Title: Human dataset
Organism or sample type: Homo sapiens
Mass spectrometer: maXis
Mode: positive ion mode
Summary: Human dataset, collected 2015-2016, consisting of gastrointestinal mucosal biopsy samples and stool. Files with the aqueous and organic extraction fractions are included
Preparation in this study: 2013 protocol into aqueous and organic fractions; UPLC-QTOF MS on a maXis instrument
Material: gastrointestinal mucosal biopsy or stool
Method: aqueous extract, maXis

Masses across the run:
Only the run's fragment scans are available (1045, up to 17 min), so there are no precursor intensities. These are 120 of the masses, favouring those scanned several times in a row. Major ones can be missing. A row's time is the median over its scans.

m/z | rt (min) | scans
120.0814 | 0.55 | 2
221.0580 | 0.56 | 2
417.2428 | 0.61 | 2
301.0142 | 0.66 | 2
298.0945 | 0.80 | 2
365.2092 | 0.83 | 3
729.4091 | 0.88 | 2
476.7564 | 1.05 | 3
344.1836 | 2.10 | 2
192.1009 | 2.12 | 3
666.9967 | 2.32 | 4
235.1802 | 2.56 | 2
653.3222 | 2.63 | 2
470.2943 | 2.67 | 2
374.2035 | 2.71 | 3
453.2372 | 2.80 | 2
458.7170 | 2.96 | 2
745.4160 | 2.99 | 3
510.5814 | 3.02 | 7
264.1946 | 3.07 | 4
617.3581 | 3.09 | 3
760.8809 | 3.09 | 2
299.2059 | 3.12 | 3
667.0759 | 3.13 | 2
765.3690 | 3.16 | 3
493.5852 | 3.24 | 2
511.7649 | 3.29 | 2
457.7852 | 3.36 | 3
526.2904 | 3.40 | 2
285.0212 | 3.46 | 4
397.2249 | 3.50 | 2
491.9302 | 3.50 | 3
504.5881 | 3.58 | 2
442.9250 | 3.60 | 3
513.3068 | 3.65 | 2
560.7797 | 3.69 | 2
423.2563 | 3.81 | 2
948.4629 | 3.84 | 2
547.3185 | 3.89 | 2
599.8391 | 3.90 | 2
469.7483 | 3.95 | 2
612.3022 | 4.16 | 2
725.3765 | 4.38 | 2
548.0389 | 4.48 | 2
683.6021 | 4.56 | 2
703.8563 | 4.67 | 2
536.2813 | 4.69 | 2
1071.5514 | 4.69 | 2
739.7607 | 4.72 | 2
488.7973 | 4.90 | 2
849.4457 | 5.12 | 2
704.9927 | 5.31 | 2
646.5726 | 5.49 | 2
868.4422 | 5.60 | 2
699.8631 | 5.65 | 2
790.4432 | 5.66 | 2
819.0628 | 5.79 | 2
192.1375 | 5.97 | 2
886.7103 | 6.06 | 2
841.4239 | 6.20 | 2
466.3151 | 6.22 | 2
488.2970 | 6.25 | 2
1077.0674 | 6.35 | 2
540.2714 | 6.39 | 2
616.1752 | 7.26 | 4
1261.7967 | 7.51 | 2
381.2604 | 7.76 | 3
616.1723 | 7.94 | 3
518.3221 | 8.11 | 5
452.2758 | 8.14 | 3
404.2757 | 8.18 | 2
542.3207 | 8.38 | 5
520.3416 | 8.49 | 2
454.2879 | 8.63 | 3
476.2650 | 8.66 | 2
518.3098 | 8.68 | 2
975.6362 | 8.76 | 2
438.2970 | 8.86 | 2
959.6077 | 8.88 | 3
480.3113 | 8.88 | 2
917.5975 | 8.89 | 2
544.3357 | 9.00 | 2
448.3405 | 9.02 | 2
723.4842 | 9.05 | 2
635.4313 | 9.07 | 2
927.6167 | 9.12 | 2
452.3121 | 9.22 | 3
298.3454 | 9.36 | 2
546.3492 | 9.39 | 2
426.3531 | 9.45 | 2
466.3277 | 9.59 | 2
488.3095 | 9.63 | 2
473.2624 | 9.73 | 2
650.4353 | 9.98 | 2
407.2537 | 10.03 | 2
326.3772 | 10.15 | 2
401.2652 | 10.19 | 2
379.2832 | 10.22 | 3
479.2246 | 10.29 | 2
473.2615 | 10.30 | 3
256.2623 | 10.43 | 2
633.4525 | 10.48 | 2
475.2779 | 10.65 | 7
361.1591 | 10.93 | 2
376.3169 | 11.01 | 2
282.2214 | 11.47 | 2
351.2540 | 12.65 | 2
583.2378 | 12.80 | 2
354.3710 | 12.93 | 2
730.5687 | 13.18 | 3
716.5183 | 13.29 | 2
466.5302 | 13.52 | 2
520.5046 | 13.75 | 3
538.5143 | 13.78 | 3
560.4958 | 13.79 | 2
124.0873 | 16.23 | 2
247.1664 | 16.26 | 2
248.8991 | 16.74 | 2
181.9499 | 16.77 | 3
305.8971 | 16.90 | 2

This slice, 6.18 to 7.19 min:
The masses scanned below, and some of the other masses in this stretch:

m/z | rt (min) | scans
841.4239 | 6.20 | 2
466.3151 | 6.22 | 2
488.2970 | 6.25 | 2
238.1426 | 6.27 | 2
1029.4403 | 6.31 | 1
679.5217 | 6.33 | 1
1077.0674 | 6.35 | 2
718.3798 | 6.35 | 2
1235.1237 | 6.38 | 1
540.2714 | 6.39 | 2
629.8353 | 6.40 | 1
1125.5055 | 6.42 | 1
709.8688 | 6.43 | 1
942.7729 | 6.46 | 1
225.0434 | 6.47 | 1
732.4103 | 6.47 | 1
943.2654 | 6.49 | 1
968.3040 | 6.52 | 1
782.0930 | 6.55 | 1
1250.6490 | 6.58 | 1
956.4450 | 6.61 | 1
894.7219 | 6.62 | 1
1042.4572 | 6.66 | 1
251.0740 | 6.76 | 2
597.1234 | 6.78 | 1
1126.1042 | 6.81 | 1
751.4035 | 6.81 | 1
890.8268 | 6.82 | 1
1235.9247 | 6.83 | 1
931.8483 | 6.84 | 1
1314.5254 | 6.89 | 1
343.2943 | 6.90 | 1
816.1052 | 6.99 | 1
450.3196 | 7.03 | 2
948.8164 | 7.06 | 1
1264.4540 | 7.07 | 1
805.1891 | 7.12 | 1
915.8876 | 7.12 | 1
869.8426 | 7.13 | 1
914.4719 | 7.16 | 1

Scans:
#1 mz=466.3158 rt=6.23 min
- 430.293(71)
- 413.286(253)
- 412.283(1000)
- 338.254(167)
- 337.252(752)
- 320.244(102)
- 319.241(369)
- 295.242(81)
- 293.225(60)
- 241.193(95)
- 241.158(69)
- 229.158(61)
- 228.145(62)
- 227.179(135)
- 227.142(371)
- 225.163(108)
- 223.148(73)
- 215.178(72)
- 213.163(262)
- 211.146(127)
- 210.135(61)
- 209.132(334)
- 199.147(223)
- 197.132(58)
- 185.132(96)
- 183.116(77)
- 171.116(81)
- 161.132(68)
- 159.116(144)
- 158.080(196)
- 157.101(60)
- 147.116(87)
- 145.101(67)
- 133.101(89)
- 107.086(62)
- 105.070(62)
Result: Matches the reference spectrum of glycocholic acid. Formula C26H43NO6, ion [M+H]+, structure O=C(CCC(C)C1CCC2C3C(O)CC4CC(O)CCC4(C)C3CC(O)C12C)NCC(=O)O. Class: Steroids and steroid derivatives.

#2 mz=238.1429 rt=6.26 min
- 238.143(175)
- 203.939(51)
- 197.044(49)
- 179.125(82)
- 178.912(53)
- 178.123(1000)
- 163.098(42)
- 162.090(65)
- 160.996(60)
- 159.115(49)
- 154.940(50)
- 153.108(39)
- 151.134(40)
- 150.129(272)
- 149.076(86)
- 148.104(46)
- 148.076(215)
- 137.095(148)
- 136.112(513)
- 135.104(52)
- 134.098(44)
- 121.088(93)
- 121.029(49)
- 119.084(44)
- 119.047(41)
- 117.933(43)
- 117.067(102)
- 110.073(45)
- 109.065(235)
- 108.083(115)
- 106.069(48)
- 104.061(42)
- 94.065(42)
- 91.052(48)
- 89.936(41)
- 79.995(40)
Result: Precursor loses C2H4O2 to 178.123. Likely formula C13H19NO3 ([M+H]+, ion C13H20NO3+).

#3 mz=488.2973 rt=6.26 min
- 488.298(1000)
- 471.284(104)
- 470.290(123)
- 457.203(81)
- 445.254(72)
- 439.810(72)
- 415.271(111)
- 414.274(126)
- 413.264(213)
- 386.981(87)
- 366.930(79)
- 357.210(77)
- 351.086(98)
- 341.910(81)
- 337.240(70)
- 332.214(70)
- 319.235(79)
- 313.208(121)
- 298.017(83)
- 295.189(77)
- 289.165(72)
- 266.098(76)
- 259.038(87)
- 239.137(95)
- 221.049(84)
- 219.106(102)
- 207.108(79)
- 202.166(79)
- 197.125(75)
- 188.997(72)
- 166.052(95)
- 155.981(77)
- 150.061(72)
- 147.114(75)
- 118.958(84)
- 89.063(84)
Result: Appears at about the same time as scan 1, and together they fit one molecule, C26H43NO6, as [M+H]+ there and [M+Na]+ here. The ion is then C26H43NNaO6+.

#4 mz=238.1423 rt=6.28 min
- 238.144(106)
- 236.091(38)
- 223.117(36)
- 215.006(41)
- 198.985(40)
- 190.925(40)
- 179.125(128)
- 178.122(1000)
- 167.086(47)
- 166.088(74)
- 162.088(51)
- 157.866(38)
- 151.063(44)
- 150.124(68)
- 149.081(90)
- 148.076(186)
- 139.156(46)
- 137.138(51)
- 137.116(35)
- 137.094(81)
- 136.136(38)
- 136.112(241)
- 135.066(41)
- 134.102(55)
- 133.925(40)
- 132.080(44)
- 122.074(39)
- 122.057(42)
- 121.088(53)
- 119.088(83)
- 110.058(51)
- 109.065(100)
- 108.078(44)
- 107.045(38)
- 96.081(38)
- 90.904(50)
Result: Precursor loses C2H4O2 to 178.122. Likely formula C13H19NO3 ([M+H]+, ion C13H20NO3+). A better scan would help confirm this.

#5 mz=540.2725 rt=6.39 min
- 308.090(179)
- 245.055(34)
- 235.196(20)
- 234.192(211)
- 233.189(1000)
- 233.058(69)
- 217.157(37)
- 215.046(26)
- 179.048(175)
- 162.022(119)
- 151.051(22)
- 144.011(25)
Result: Tentative composition C26H42N3O7S+. Likely class: Carboxylic acids and derivatives.

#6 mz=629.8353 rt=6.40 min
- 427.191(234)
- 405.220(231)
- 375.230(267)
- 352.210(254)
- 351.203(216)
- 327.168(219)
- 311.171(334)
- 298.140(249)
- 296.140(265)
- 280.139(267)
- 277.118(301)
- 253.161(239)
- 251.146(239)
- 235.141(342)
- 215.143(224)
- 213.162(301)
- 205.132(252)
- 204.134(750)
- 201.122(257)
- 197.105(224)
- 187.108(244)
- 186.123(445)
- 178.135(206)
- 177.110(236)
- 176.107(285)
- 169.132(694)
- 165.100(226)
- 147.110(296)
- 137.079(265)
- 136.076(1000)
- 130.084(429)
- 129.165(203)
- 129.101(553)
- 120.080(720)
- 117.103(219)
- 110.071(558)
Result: By mass alone: 129.165 C9H21+, 117.103 C5H13N2O+. No formula scored well. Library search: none.

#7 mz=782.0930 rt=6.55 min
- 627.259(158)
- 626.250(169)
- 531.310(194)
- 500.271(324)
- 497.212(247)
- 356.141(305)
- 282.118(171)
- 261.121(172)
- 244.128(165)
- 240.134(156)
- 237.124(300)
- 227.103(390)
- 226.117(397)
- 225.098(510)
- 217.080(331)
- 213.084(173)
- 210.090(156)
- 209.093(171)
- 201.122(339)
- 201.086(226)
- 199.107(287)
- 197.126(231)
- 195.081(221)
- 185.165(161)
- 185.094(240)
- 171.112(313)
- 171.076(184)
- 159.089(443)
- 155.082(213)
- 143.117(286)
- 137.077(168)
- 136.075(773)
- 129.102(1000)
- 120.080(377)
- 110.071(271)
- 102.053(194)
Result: By mass alone: 102.053 C4H8NO2+. No formula scored well. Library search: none.

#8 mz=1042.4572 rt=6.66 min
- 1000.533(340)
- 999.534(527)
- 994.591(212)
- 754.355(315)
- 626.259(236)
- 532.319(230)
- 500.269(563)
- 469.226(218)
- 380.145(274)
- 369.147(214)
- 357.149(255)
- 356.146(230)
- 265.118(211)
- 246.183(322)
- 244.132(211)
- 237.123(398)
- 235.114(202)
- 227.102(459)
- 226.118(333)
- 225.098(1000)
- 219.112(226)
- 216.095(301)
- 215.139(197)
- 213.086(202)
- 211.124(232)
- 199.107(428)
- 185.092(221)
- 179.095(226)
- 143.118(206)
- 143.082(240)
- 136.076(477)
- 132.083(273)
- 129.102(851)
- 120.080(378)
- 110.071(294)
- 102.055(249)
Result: By mass alone: 102.055 C4H8NO2+. No formula scored well. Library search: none.

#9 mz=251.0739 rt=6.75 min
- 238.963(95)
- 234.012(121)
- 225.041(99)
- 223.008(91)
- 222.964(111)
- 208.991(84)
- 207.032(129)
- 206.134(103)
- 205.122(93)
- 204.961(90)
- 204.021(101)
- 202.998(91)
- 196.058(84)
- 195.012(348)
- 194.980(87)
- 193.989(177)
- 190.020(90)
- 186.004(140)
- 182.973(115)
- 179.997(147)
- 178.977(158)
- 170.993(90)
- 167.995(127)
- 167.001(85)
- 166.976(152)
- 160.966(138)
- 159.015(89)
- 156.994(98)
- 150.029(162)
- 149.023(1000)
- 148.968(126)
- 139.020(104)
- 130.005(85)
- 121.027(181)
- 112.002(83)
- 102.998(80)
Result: Precursor loses C4H8 to 195.012. By mass alone: 112.002 C4H2NO3+. No formula scored well. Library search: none.

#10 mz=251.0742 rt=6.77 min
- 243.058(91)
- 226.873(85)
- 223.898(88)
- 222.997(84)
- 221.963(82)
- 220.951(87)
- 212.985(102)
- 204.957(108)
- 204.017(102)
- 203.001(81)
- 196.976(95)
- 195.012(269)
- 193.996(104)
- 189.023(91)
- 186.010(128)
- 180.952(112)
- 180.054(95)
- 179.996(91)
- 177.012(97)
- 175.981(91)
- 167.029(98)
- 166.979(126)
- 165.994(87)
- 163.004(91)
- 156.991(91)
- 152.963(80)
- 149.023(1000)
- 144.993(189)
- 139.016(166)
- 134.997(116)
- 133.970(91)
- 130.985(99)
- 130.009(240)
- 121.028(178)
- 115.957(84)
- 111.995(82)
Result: Precursor loses C4H8 to 195.012. Tentative formulas, best first: C13H15O3S+ 0.09. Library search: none.

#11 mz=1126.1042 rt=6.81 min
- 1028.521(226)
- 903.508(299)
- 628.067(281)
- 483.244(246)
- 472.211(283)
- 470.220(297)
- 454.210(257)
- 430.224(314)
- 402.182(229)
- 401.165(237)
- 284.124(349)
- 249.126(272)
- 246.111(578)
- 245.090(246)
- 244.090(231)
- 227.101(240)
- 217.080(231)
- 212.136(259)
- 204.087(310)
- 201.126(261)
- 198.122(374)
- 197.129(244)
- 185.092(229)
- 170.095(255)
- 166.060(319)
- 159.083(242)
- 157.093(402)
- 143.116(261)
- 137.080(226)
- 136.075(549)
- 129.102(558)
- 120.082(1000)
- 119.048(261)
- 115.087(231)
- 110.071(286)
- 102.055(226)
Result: By mass alone: 115.087 C5H11N2O+, 102.055 C4H8NO2+. No formula scored well. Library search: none.

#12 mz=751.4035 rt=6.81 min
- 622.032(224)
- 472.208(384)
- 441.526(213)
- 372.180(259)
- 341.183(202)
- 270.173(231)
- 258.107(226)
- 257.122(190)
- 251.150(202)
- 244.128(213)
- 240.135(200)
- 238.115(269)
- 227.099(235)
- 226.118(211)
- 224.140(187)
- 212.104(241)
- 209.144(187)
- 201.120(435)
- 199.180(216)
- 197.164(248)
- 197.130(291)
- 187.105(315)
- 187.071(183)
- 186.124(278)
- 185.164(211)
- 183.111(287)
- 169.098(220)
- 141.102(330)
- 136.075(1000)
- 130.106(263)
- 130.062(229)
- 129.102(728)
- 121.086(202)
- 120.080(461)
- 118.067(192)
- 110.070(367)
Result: No formula scored well. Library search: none.

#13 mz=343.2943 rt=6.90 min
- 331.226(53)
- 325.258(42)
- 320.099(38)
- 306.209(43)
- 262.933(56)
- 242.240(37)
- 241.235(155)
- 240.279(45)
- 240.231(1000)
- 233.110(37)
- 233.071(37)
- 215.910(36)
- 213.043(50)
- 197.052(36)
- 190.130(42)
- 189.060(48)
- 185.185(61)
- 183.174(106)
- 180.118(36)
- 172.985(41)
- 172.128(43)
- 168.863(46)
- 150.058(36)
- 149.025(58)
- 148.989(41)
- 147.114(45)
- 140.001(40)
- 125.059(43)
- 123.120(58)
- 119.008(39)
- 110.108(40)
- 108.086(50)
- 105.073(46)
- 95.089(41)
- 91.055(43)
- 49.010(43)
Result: Peaks explained: 240.231 C15H30NO+, 183.174 C12H23O+, 125.059 C7H9O2+, 91.055 C7H7+. The ion is C19H39N2O3+. Likely class: Carboxylic acids and derivatives.

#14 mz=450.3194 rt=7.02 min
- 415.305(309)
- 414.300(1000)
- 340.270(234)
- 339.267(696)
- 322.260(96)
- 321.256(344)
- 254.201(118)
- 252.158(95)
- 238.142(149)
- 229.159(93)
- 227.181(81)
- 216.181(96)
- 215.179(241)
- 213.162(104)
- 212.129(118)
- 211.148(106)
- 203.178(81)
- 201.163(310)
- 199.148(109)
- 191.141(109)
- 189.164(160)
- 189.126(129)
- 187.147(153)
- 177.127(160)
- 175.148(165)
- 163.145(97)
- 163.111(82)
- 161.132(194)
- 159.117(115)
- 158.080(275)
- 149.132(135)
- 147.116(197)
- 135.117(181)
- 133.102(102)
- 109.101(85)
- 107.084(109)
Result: Assigned product ions: 414.300 C26H40NO3+, 339.267 C24H35O+, 321.256 C24H33+, 201.163 C15H21+. [M+H]+ of C26H43NO5: Glycoursodeoxycholic acid, CC(CCC(=O)NCC(=O)O)C1CCC2C3C(O)CC4CC(O)CCC4(C)C3CCC12C, or an isomer much like it. Likely class: Steroids and steroid derivatives.
Candidates for C26H43NO5 [M+H]+, with the chance of each: Glycoursodeoxycholic acid, CC(CCC(=O)NCC(=O)O)C1CCC2C3C(O)CC4CC(O)CCC4(C)C3CCC12C 27% | glycodeoxycholic acid, CC(CCC(=O)NCC(=O)O)C1CCC2C3CCC4CC(O)CCC4(C)C3CC(O)C12C 3% | other 70%

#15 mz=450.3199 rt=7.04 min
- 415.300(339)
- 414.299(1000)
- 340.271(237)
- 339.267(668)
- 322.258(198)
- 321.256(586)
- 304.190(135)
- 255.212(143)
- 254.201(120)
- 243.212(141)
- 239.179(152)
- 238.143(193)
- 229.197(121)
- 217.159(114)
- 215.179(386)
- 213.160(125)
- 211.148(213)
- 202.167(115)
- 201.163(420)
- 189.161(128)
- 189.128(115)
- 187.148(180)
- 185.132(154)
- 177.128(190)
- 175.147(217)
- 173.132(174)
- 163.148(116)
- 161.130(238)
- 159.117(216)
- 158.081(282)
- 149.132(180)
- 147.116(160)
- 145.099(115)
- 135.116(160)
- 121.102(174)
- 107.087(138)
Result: Precursor loses 2 H2O to 414.299. [M+H]+ of C26H43NO5; best candidate, uncertain: Glycoursodeoxycholic acid, CC(CCC(=O)NCC(=O)O)C1CCC2C3C(O)CC4CC(O)CCC4(C)C3CCC12C. Likely class: Steroids and steroid derivatives.
Candidates for C26H43NO5 [M+H]+, with the chance of each: Glycoursodeoxycholic acid, CC(CCC(=O)NCC(=O)O)C1CCC2C3C(O)CC4CC(O)CCC4(C)C3CCC12C 68% | glycodeoxycholic acid, CC(CCC(=O)NCC(=O)O)C1CCC2C3CCC4CC(O)CCC4(C)C3CC(O)C12C 3% | other 29%

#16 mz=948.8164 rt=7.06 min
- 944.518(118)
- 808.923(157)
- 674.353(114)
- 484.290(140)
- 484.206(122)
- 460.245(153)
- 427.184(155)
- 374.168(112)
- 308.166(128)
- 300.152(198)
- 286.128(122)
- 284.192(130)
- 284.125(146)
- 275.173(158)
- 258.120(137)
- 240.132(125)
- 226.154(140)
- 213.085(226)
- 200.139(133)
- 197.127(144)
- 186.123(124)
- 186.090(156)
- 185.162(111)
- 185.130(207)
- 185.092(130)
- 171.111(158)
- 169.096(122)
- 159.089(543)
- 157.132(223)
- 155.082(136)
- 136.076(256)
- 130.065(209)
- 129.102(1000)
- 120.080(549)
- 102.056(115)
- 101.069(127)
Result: By mass alone: 102.056 C4H8NO2+, 101.069 C4H9N2O+. No formula scored well. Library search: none.

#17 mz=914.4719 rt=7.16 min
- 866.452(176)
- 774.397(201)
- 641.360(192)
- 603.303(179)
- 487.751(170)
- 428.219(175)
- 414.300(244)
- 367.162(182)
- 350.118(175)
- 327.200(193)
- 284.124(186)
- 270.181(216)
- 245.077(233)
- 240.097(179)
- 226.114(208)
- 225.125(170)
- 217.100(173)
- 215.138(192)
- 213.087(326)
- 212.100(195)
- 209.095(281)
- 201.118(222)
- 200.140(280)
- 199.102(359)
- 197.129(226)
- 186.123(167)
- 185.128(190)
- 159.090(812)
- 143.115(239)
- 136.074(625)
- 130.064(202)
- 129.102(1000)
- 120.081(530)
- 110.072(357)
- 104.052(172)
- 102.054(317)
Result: By mass alone: 102.054 C4H8NO2+. No formula scored well. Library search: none.

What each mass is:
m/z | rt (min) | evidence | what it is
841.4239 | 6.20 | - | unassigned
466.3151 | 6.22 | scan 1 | putatively glycocholic acid, C26H43NO6 [M+H]+
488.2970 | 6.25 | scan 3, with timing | probably [M+Na]+ of the molecule that gives 466.3151 (putatively glycocholic acid)
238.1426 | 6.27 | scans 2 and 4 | probably C13H19NO3 [M+H]+
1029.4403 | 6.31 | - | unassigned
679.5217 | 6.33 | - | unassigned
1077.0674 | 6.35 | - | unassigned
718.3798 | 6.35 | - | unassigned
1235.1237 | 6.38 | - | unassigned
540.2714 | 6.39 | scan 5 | tentatively C26H42N3O7S+
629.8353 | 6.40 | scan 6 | unassigned
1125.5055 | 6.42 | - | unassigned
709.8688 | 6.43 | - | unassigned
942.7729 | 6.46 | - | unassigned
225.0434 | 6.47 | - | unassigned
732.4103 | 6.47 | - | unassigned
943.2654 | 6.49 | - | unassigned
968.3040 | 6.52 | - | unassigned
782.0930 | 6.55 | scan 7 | unassigned
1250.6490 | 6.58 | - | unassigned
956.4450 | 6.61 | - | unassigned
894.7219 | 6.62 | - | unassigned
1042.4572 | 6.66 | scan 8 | unassigned
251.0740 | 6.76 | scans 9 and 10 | unassigned
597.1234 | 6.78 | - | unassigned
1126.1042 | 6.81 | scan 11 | unassigned
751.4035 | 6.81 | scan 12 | unassigned
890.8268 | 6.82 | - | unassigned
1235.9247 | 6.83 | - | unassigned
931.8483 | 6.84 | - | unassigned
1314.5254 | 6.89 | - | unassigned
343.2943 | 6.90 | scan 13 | C19H39N2O3+
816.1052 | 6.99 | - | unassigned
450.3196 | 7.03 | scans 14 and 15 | Glycoursodeoxycholic acid or an isomer, C26H43NO5 [M+H]+
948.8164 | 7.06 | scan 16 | unassigned
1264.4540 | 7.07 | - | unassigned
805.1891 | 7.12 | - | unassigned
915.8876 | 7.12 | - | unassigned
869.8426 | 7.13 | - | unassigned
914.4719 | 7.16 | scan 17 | unassigned

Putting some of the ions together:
- At 6.22 min, 2 masses probably come from one molecule, putatively glycocholic acid (C26H43NO6): 466.3151 [M+H]+ and 488.2970 [M+Na]+.